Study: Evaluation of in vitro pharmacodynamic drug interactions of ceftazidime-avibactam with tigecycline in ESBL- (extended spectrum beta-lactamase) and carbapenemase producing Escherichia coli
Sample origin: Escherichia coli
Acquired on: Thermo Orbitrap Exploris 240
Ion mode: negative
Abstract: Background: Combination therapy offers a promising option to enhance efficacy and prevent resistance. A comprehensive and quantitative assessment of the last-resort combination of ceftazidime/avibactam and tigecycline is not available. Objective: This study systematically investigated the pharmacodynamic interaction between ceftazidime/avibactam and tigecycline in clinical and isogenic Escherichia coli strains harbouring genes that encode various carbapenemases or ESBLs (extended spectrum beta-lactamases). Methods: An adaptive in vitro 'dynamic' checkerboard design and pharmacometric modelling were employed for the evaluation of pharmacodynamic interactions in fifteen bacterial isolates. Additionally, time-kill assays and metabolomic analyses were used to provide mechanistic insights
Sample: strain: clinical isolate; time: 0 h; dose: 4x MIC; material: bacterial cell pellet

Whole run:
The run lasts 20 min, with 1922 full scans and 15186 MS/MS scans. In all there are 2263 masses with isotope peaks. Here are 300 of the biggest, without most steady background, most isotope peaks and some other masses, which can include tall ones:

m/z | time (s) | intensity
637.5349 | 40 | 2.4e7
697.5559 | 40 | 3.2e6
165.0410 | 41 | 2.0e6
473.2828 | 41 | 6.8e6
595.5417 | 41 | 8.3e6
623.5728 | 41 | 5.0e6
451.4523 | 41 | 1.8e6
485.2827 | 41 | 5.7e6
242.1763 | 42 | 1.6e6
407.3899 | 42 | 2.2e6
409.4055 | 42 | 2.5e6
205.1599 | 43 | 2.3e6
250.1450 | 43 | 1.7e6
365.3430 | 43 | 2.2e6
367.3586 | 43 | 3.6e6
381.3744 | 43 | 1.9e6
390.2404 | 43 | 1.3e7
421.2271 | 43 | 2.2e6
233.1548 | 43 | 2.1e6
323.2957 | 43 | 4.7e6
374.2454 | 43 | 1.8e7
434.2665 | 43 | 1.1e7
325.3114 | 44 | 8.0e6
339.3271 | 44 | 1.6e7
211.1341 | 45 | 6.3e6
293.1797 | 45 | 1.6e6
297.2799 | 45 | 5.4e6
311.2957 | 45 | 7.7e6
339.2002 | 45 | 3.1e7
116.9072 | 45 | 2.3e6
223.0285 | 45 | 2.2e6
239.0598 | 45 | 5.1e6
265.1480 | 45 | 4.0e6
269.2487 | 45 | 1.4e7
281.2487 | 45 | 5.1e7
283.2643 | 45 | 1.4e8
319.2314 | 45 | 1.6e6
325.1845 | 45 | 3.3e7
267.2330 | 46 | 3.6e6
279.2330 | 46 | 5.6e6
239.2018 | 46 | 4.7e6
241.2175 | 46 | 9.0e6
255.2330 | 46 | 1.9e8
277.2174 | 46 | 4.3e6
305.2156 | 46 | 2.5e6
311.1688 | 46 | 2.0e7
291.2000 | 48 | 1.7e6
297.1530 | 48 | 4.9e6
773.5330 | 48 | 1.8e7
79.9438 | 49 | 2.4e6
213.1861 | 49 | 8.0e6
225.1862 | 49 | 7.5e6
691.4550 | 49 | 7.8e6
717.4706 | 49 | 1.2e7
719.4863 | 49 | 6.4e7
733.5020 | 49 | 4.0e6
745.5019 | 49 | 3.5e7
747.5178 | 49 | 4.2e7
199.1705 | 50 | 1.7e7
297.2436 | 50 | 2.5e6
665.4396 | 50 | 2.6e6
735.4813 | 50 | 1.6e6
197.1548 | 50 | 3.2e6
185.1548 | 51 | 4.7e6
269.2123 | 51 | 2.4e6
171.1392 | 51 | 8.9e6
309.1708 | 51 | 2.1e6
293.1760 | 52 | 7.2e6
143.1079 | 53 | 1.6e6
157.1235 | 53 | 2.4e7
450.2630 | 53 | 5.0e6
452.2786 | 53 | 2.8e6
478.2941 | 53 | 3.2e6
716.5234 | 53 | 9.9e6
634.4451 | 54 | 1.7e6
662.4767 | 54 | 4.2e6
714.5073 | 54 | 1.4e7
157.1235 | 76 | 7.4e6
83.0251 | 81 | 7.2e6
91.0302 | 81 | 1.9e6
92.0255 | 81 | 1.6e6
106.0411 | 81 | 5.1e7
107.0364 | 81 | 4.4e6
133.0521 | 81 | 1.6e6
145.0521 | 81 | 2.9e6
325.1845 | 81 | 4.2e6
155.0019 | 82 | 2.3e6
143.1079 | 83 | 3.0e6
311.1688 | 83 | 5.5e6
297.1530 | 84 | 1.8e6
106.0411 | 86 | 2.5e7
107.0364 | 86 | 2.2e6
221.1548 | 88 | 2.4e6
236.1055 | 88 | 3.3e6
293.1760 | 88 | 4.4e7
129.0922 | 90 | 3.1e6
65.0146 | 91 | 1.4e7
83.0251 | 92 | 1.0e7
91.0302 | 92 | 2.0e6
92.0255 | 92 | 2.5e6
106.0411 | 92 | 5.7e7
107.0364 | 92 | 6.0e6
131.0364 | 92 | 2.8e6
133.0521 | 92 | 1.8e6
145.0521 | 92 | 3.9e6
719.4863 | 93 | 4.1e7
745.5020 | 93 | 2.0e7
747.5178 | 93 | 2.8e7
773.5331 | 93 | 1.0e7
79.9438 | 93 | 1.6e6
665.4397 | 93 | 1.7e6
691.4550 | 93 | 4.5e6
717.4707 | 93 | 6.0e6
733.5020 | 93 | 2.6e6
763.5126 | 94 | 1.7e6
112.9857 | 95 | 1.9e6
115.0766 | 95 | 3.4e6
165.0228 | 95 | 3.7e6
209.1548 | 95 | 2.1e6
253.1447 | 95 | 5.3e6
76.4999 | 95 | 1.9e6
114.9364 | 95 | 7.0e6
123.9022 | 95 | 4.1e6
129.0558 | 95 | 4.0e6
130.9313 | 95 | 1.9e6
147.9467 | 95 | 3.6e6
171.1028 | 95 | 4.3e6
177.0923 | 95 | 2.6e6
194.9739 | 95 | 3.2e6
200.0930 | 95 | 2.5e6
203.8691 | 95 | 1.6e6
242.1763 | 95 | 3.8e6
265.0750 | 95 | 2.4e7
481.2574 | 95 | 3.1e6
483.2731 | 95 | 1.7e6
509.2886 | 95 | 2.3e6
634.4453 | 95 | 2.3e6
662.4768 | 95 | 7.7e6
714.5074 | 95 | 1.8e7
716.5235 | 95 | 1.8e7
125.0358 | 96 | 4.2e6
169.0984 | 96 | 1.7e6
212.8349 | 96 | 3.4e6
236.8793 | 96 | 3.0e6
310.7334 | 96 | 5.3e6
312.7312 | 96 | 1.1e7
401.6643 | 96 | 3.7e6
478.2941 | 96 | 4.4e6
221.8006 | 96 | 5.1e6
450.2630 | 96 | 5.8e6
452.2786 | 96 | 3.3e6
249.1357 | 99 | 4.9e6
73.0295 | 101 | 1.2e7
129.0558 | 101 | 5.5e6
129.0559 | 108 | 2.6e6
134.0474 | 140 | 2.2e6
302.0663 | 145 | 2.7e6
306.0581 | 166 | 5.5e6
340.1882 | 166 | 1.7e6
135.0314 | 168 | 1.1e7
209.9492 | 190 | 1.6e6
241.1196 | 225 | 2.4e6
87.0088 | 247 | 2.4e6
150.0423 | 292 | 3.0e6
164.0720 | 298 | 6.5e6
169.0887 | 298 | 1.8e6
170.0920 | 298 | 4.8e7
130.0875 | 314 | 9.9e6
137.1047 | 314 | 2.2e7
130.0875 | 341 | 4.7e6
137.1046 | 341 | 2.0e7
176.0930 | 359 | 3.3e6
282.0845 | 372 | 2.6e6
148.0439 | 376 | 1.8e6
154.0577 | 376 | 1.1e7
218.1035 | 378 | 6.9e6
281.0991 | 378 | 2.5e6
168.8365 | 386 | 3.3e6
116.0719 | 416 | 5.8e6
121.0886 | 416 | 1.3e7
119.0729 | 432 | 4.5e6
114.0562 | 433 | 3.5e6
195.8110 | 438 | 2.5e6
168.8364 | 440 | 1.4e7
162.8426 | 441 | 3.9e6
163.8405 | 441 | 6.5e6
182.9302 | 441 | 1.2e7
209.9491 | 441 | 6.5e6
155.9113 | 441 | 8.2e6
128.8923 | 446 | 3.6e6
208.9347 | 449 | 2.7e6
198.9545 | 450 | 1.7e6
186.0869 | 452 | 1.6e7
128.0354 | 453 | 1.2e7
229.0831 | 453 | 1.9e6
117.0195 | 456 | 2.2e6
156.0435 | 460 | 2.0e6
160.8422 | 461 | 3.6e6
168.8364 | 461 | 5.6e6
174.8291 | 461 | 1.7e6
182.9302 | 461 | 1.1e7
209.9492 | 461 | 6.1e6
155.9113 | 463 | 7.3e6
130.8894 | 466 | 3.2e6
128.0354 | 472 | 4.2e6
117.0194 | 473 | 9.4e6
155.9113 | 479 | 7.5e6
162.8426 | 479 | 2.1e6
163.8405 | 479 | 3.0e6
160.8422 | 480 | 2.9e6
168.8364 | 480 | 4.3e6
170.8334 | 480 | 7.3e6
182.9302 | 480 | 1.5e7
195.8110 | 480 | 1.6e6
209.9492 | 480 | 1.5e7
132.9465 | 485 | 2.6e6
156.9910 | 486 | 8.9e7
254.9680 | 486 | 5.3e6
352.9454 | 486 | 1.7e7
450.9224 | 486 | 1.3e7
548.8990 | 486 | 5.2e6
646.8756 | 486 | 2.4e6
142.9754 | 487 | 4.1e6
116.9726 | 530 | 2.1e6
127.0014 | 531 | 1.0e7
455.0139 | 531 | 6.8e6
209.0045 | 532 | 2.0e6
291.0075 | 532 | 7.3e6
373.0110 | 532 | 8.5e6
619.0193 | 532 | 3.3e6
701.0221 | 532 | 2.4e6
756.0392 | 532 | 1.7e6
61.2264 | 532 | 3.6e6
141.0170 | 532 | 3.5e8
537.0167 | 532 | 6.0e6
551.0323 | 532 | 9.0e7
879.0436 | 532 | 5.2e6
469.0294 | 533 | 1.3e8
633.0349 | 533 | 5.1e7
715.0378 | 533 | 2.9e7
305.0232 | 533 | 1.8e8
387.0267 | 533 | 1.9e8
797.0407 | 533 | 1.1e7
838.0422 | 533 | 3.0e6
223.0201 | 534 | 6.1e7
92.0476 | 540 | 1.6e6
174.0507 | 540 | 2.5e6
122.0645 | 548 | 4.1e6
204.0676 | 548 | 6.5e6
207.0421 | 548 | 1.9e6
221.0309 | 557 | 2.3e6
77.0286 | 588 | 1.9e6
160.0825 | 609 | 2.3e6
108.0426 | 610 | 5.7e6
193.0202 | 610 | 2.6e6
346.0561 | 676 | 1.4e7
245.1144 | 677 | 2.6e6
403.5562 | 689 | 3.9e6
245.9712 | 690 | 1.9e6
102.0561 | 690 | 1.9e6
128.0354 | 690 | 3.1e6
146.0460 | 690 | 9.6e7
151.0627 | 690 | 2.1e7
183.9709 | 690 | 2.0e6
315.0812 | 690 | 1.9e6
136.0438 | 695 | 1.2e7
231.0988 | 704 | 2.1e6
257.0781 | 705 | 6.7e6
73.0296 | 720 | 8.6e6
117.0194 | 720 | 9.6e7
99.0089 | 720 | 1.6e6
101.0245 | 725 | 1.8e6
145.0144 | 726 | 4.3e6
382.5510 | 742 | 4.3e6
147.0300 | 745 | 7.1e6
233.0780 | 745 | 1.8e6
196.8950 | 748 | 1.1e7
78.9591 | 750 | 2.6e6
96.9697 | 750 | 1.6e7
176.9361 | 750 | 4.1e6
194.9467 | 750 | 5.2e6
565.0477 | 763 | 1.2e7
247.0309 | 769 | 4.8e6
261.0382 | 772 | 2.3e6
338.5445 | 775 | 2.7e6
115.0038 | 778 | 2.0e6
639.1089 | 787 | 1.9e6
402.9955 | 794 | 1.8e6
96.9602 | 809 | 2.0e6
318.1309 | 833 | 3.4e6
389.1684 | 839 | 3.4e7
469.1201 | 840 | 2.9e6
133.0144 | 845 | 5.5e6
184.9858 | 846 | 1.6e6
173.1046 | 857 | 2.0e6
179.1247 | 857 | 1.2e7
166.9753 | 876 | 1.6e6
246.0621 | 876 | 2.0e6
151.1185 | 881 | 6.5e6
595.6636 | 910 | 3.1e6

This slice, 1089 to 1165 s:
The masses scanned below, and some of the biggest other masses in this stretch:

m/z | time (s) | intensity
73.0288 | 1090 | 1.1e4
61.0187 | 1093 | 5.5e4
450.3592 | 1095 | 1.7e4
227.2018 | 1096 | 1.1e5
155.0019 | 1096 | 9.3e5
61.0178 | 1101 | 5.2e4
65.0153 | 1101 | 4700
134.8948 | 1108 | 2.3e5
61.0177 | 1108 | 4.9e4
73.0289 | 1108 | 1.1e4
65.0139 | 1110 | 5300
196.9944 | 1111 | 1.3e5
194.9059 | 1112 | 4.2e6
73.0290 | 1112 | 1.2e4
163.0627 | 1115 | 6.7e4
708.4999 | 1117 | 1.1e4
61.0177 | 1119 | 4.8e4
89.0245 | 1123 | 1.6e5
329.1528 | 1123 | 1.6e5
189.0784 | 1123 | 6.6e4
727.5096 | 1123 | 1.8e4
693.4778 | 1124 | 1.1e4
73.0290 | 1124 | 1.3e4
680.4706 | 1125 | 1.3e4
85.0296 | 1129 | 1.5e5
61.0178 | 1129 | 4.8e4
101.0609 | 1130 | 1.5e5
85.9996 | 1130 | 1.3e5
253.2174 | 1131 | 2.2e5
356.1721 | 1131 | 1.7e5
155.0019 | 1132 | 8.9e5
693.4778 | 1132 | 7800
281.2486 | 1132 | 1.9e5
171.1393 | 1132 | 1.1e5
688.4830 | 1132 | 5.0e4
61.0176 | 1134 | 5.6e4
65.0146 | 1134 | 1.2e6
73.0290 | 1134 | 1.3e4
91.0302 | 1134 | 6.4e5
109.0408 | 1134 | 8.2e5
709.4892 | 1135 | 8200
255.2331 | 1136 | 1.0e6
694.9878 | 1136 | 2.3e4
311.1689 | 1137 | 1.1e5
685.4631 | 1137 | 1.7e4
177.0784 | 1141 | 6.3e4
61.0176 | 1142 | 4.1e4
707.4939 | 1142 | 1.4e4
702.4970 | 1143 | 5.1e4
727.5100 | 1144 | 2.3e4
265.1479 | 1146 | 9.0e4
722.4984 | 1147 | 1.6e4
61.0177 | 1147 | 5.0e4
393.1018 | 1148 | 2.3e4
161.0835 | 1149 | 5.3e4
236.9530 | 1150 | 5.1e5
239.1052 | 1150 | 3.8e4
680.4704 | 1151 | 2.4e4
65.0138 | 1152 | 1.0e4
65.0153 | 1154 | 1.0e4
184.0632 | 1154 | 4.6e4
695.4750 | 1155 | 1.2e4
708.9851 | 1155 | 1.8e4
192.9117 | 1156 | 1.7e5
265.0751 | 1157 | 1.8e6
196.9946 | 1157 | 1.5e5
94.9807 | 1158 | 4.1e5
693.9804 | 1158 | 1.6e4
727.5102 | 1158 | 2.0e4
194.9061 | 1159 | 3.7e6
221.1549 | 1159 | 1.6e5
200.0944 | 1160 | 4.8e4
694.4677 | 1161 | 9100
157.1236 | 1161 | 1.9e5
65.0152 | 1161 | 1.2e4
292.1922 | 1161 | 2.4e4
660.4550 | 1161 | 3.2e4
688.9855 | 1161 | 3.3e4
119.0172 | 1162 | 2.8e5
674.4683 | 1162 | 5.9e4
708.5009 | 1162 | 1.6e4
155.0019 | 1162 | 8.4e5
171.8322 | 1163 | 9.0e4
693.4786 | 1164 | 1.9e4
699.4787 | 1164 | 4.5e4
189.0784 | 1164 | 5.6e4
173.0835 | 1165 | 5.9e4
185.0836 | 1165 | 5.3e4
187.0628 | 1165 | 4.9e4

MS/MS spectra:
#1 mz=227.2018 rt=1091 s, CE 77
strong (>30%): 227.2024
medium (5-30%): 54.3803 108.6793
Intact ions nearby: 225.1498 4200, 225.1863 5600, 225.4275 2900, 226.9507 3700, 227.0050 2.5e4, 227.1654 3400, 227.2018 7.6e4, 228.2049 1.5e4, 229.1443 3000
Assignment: Composition C14H27O2-; not identified further. A better scan would help confirm this.

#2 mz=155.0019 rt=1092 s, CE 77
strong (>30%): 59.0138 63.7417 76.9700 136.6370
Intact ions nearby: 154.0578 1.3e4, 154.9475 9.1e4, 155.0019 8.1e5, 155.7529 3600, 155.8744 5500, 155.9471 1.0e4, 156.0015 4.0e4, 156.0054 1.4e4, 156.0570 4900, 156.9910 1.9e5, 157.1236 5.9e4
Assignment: Tentative composition C3H7O5S-. Confidence 0.72.
Assigned peaks: m/z 76.9700 CHO2S- (C2H6O3 lost) | m/z 59.0138 C2H3O2- (CH4O3S lost)
Ranked candidates: LLQ, O=S(=O)(O)CC(O)CO as [M-H]-, p=0.06 | methyl hydroxymethanesulfinate, COS(=O)CO as [M+HCOO]-, p=0.04 | 1,2,3-trihydroxypropane-1-sulfinic acid, O=S(O)C(O)C(O)CO as [M-H]-, p=0.04 | something else, p=0.86

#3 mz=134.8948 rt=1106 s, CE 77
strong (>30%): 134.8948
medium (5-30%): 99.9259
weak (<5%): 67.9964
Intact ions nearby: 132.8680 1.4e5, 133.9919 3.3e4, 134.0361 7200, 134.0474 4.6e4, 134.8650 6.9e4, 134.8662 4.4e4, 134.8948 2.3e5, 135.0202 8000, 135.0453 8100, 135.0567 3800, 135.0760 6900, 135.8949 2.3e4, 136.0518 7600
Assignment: Reads as inorganic or metal-containing ion. A better scan would help confirm this. Confidence 0.78.

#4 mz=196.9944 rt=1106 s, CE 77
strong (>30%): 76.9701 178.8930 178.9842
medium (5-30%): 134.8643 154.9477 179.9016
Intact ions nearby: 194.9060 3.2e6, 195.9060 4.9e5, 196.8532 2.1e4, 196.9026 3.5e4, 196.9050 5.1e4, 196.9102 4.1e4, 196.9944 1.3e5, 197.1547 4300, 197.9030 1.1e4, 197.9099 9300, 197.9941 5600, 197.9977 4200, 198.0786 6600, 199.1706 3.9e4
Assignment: Reads as inorganic or metal-containing ion. Confidence 0.80. The spectrum may be mixed.

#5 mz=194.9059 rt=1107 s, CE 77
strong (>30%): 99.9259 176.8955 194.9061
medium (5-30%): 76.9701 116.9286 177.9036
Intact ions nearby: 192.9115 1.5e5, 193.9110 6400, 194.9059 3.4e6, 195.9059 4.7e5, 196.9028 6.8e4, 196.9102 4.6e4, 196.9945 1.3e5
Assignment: Reads as inorganic or metal-containing ion. Confidence 0.80.

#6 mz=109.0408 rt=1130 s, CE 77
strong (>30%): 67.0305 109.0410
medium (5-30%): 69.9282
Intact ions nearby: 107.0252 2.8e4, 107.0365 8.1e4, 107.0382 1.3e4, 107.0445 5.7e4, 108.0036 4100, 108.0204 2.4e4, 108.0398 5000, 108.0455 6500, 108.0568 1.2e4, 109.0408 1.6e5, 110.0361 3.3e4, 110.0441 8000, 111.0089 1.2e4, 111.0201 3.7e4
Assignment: Ion C5H5N2O-, likely [M-H]- of C5H6N2O; structure open. A better scan would help confirm this. Confidence 0.90.
Assigned peaks: m/z 109.0410 C5H5N2O- (precursor) | m/z 67.0305 C3H3N2- (C2H2O lost)
Ranked candidates for C5H6N2O [M-H]-: 1-Acetylimidazole, CC(=O)n1ccnc1, p=0.14 | something else, p=0.86

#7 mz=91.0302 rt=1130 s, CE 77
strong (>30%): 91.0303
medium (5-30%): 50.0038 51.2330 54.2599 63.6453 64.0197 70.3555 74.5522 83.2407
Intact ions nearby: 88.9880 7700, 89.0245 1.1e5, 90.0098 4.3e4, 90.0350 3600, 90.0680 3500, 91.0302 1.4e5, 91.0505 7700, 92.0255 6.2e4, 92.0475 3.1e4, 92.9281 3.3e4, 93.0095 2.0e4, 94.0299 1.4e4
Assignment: Ion C5H3N2-, likely [M-H]- of C5H4N2; structure open.

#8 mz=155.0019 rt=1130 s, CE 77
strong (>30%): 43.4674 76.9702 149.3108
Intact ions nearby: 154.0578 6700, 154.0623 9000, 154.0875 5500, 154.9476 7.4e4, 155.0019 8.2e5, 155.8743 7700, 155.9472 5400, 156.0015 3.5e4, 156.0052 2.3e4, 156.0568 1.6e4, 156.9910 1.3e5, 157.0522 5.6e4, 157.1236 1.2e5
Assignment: Composition C3H7O5S-; not identified further. A better scan would help confirm this.

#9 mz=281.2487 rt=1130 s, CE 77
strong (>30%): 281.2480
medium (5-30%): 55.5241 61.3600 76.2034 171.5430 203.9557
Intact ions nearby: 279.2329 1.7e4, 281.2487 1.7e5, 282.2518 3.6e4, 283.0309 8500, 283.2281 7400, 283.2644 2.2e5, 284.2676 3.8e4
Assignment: Composition C18H33O2-; not identified further. A better scan would help confirm this.

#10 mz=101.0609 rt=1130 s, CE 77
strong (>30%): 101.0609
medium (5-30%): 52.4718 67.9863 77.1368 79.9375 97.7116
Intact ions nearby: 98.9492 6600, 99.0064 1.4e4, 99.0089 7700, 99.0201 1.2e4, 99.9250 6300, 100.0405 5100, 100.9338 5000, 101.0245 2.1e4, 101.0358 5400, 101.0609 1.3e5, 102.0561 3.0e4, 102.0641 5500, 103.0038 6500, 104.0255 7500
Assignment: Composition C5H9O2-; not identified further. A better scan would help confirm this.

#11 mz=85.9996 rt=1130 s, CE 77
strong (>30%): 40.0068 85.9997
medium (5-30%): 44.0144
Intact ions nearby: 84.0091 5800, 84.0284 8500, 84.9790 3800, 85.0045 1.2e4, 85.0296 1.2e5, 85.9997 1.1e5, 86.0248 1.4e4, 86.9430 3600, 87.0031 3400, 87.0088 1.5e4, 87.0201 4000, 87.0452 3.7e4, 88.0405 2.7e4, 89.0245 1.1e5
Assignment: Composition CN3O2-; not identified further. A better scan would help confirm this.

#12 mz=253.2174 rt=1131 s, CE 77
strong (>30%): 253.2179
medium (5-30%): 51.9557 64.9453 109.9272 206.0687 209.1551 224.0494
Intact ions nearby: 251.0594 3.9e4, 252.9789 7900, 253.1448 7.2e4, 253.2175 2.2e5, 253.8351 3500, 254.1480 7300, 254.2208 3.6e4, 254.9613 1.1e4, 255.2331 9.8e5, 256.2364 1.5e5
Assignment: Tentatively the lipid FA 16:1 (C16H30O2, [M-H]-).

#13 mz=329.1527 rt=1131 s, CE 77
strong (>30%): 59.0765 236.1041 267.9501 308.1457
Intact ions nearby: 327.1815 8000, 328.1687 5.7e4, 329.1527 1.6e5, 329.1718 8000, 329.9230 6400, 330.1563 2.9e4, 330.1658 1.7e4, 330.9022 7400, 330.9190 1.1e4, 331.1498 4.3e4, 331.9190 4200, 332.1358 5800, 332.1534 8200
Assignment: Tentative composition C17H26ClO4-. A better scan would help confirm this. Much of the strong signal is not assigned to this ion.

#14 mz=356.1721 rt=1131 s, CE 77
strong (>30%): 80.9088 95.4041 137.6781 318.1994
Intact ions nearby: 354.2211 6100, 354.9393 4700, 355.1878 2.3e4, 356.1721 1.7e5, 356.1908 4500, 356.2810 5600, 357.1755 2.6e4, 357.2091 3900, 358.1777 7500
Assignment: Tentative composition C17H26NO7-. A better scan would help confirm this. Much of the strong signal is not assigned to this ion.

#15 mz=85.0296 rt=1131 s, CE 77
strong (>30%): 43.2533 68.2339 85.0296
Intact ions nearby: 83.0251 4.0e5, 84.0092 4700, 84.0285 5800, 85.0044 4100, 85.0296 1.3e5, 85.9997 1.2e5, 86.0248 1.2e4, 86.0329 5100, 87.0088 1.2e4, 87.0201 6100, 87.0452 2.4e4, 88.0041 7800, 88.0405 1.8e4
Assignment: Tentative composition C4H5O2-. A better scan would help confirm this.

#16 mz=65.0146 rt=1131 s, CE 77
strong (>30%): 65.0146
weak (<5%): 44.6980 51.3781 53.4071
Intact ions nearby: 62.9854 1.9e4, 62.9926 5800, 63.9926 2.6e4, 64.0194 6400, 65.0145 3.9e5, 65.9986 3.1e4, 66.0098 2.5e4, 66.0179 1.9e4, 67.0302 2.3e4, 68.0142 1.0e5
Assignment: Composition C3HN2-; not identified further. A better scan would help confirm this.

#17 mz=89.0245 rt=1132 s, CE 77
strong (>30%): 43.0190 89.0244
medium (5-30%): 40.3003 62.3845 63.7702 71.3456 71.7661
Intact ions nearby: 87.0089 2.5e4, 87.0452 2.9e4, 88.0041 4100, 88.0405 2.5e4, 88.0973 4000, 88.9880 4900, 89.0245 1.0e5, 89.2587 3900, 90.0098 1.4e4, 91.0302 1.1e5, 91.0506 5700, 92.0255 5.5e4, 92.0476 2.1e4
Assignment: Composition C3H5O3-; not identified further. A better scan would help confirm this.

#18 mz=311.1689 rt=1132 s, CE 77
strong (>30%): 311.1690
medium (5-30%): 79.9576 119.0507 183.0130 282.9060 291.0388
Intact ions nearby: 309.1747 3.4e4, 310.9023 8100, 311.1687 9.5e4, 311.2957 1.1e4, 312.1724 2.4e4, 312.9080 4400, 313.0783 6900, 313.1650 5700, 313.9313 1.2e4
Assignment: Tentatively C11-LAS, CCCCCCC(CCCC)c1ccc(S(=O)(=O)O)cc1 or a related isomer (C17H28O3S, [M-H]-). Confidence 0.54. Class: Benzene and substituted derivatives.
Assigned peaks: m/z 311.1690 C17H27O3S- (precursor) | m/z 183.0130 C8H7O3S- | m/z 119.0507 C8H7O-
Ranked candidates for C17H28O3S [M-H]-: C11-LAS, CCCCCCC(CCCC)c1ccc(S(=O)(=O)O)cc1, p=0.30 | 4-undecan-3-ylbenzenesulfonic acid, CCCCCCCCC(CC)c1ccc(S(=O)(=O)O)cc1, p=0.08 | 4-undecan-2-ylbenzenesulfonic acid, CCCCCCCCCC(C)c1ccc(S(=O)(=O)O)cc1, p=0.03 | something else, p=0.59

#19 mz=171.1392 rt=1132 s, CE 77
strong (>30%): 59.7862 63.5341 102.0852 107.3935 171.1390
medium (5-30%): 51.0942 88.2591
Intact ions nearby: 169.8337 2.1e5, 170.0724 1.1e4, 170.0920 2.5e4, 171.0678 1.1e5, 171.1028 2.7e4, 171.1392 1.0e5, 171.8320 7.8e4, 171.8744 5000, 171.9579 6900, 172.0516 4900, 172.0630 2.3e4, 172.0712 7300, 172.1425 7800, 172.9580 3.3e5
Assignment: Composition C10H19O2-; not identified further. A better scan would help confirm this. Much of the strong signal is not assigned to this ion. The spectrum may be mixed.

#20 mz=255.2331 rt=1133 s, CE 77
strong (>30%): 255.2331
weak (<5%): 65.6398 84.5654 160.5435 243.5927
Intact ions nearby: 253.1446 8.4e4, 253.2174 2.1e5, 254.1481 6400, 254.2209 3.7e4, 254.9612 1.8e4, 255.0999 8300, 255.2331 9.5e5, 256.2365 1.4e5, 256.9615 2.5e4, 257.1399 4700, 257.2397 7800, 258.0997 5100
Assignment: Composition C16H31O2-; not identified further. A better scan would help confirm this.

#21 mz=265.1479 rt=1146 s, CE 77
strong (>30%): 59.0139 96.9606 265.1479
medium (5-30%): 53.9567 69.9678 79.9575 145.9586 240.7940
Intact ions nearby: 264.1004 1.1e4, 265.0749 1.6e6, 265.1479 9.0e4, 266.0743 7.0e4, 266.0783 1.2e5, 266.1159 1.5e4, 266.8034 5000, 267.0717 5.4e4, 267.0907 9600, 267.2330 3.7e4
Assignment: Ion C12H25O4S-, likely [M-H]- of C12H26O4S; structure open. Confidence 0.91. Class: Organic sulfuric acids and derivatives.
Assigned peaks: m/z 265.1479 C12H25O4S- (precursor) | m/z 96.9606 HO4S- | m/z 59.0139 C2H3O2-
Ranked candidates for C12H26O4S [M-H]-: Dodecyl sulfate, CCCCCCCCCCCCOS(=O)(=O)O, p=0.26 | something else, p=0.74

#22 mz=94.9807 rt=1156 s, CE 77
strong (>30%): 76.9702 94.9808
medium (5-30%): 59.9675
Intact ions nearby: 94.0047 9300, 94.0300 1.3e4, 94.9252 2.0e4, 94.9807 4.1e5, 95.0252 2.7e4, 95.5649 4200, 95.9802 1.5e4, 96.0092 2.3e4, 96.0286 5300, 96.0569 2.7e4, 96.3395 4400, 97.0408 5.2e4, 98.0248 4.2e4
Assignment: Composition CH3O3S-; not identified further. A better scan would help confirm this. Confidence 0.92.
Assigned peaks: m/z 94.9808 CH3O3S- (precursor) | m/z 76.9702 CHO2S- (H2O lost)
Ranked candidates for CH4O3S [M-H]-: C=S(=O)(O)O, p=0.07 | Methanesulfonic acid, CS(=O)(=O)O, p=0.06 | hydroxymethanesulfinic acid, O=S(O)CO, p=0.03 | something else, p=0.84

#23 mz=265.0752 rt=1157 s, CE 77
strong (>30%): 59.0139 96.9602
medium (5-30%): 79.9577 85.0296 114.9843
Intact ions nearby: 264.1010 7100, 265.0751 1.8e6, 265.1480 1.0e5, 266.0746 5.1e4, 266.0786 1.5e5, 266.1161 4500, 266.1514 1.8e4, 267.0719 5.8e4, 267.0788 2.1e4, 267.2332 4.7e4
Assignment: Tentative composition C10H17O6S-. A better scan would help confirm this. Confidence 0.87.
Assigned peaks: m/z 96.9602 HO4S- | m/z 85.0296 C4H5O2- | m/z 59.0139 C2H3O2-

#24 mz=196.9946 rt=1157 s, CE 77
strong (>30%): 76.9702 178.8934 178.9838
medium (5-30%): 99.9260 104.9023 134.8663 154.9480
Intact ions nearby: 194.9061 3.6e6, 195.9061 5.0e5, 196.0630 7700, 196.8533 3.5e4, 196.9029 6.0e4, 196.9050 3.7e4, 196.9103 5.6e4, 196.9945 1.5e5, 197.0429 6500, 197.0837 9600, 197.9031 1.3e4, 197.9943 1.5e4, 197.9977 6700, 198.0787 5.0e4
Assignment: Reads as inorganic or metal-containing ion. Confidence 0.80. The spectrum may be mixed.

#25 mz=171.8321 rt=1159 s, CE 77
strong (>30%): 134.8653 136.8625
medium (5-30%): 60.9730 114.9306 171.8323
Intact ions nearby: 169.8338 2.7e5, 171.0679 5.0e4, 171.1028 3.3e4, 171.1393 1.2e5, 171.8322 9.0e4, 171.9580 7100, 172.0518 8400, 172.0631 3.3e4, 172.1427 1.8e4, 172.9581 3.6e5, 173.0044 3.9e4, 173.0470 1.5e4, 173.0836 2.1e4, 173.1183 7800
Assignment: Reads as inorganic or metal-containing ion. A better scan would help confirm this. Confidence 0.78.

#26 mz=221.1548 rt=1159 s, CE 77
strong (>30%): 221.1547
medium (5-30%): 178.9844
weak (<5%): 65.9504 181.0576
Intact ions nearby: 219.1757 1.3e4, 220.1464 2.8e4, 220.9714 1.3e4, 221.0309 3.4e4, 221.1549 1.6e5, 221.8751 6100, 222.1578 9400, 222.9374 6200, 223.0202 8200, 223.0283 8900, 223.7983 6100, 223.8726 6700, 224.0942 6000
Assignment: Tentative composition C14H21O2-. Possibly formed in the source.

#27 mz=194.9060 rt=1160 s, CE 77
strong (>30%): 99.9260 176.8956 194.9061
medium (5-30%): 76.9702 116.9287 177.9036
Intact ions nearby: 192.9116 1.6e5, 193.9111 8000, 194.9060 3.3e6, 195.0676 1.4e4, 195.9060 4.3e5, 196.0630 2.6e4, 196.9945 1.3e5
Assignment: Reads as inorganic or metal-containing ion. Confidence 0.80.

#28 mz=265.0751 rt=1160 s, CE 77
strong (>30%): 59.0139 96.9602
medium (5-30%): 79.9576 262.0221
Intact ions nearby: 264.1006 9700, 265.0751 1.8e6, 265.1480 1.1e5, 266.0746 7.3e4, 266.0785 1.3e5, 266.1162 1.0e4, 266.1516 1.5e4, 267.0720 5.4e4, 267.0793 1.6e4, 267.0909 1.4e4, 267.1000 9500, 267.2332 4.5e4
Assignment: Composition C10H17O6S-; not identified further. A better scan would help confirm this. Confidence 0.93.
Assigned peaks: m/z 96.9602 HO4S- | m/z 59.0139 C2H3O2-

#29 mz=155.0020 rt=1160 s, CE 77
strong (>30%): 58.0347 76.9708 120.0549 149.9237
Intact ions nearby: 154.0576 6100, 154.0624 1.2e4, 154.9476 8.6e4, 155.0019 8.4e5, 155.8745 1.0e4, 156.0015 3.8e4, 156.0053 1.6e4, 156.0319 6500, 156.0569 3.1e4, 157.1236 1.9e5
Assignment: Tentative composition C3H7O5S-.

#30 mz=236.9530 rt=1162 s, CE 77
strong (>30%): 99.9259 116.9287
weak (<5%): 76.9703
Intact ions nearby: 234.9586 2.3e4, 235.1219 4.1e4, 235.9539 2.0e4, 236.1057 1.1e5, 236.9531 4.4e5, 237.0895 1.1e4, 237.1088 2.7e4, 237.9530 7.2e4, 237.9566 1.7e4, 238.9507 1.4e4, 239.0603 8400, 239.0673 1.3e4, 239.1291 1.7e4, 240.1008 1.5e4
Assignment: Reads as inorganic or metal-containing ion. A better scan would help confirm this. Confidence 0.78.

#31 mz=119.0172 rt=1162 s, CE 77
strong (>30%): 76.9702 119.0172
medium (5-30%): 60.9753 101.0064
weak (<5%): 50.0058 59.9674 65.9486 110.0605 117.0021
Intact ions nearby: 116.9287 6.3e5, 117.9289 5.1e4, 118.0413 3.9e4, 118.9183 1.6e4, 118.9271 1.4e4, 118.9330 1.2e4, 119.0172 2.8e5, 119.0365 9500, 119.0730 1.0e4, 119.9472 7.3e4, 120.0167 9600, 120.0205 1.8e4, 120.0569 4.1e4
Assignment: Tentative composition C4H7O2S-. Confidence 0.51. Class: Sulfonyls.
Assigned peaks: m/z 119.0172 C4H7O2S- (precursor) | m/z 101.0064 C4H5OS- (H2O lost) | m/z 76.9702 CHO2S- (C3H6 lost) | m/z 60.9753 CHOS- (C3H6O lost)

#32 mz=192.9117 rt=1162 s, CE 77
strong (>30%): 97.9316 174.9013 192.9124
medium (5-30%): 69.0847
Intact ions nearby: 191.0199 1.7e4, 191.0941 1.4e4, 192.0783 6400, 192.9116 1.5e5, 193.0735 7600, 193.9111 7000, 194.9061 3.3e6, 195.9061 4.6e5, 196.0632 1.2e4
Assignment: Reads as inorganic or metal-containing ion. A better scan would help confirm this. Confidence 0.78.

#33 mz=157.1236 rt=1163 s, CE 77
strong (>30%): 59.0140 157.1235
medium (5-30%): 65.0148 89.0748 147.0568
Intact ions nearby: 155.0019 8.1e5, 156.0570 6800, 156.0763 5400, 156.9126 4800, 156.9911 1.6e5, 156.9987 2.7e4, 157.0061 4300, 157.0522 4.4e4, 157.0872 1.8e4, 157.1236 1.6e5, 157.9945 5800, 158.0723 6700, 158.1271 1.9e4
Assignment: Ion C9H17O2-, likely [M-H]- of C9H18O2; structure open. Confidence 0.84. The spectrum may be mixed.
Assigned peaks: m/z 157.1235 C9H17O2- (precursor) | m/z 59.0140 C2H3O2- (C7H14 lost)
Ranked candidates for C9H18O2 [M-H]-: Heptyl acetate, CCCCCCCOC(C)=O, p=0.28 | something else, p=0.72

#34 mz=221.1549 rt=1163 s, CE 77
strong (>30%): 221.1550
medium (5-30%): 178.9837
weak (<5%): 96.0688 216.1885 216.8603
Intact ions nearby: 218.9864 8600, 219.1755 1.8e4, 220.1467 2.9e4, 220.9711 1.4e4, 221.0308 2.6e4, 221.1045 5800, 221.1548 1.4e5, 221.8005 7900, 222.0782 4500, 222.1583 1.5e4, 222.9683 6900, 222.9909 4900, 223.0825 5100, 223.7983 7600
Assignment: Composition C14H21O2-; not identified further. Possibly formed in the source.

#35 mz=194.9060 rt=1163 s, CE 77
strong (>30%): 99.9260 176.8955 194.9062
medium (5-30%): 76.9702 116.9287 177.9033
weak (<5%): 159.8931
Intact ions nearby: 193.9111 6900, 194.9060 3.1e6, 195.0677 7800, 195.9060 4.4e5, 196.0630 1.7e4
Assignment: Reads as inorganic or metal-containing ion. Confidence 0.80.

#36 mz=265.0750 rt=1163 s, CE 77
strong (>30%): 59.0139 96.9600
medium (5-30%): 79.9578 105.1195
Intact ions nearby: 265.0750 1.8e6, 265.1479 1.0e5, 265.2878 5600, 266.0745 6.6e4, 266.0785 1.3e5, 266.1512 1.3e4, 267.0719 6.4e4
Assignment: Composition C10H17O6S-; not identified further. A better scan would help confirm this. Confidence 0.93.
Assigned peaks: m/z 96.9600 HO4S- | m/z 59.0139 C2H3O2-

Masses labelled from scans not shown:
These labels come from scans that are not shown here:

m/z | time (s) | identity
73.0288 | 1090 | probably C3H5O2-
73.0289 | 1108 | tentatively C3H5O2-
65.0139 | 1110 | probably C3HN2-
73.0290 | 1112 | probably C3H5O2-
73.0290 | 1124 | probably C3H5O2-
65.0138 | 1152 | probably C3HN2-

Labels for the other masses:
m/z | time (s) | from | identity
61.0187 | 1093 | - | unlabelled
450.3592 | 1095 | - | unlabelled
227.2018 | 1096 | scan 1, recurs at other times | probably C14H27O2- (perhaps background, or a peak's tail)
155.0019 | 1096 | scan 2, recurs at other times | tentatively C3H7O5S- (perhaps background, or a peak's tail)
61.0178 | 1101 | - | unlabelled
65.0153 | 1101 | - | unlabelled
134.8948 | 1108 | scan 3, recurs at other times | probably an inorganic or metal-containing ion (perhaps background, or a peak's tail)
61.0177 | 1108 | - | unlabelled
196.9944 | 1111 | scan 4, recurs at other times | probably an inorganic or metal-containing ion (perhaps background, or a peak's tail)
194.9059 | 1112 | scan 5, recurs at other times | probably an inorganic or metal-containing ion (perhaps background, or a peak's tail)
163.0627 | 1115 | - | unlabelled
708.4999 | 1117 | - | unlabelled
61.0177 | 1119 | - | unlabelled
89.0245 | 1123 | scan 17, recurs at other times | probably C3H5O3- (perhaps background, or a peak's tail)
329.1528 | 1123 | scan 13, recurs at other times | tentatively C17H26ClO4- (the spectrum may be mixed) (perhaps background, or a peak's tail)
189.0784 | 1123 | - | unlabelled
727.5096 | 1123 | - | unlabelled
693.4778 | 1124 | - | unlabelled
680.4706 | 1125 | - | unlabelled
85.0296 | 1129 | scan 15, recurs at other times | tentatively C4H5O2- (perhaps background, or a peak's tail)
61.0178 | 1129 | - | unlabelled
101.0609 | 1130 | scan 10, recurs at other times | probably C5H9O2- (perhaps background, or a peak's tail)
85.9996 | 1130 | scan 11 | probably CN3O2-
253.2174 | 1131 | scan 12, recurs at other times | tentatively FA 16:1, C16H30O2 [M-H]- (perhaps background, or a peak's tail)
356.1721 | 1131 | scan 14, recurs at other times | tentatively C17H26NO7- (the spectrum may be mixed) (perhaps background, or a peak's tail)
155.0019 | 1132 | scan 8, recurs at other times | probably C3H7O5S- (perhaps background, or a peak's tail)
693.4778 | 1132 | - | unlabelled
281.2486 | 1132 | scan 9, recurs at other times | probably C18H33O2- (perhaps background, or a peak's tail)
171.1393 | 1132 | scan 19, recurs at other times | probably C10H19O2- (the spectrum may be mixed) (perhaps background, or a peak's tail)
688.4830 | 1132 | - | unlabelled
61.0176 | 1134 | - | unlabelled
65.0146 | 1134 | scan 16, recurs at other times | probably C3HN2- (perhaps background, or a peak's tail)
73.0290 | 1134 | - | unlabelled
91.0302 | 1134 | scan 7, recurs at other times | probably C5H4N2 [M-H]- (perhaps background, or a peak's tail)
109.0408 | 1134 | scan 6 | probably C5H6N2O [M-H]-
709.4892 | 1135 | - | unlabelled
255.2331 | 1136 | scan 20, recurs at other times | probably C16H31O2- (perhaps background, or a peak's tail)
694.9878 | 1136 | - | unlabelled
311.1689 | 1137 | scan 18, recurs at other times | tentatively C11-LAS or an isomer, C17H28O3S [M-H]-, usually a lab contaminant (perhaps background, or a peak's tail)
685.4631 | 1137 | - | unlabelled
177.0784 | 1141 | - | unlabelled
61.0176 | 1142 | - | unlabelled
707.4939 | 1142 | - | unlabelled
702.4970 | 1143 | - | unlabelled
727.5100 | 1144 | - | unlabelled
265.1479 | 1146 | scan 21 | probably C12H26O4S [M-H]-
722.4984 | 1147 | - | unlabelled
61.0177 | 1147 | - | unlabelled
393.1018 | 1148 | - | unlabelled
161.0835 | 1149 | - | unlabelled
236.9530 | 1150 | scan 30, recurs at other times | probably an inorganic or metal-containing ion (perhaps background, or a peak's tail)
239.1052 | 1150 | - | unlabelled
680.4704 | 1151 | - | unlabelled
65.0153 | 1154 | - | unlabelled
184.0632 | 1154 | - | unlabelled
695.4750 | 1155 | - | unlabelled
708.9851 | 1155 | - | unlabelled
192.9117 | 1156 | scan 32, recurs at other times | probably an inorganic or metal-containing ion (perhaps background, or a peak's tail)
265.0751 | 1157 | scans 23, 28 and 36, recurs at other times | tentatively C10H17O6S- (perhaps background, or a peak's tail)
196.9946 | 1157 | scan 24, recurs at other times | probably an inorganic or metal-containing ion (perhaps background, or a peak's tail)
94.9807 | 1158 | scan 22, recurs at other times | probably CH3O3S- (perhaps background, or a peak's tail)
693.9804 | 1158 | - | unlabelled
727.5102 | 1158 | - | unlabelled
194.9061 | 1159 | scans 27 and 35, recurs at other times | probably an inorganic or metal-containing ion (perhaps background, or a peak's tail)
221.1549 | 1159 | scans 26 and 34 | tentatively C14H21O2-
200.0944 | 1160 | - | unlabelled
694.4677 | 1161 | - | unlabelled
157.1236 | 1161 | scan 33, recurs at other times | probably C9H18O2 [M-H]- (the spectrum may be mixed) (perhaps background, or a peak's tail)
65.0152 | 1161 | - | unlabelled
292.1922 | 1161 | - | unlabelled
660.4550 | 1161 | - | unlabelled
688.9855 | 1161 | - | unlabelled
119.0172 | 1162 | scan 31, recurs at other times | tentatively C4H7O2S- (perhaps background, or a peak's tail)
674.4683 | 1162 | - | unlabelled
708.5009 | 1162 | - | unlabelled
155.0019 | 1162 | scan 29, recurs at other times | tentatively C3H7O5S- (perhaps background, or a peak's tail)
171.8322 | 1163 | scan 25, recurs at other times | probably an inorganic or metal-containing ion (perhaps background, or a peak's tail)
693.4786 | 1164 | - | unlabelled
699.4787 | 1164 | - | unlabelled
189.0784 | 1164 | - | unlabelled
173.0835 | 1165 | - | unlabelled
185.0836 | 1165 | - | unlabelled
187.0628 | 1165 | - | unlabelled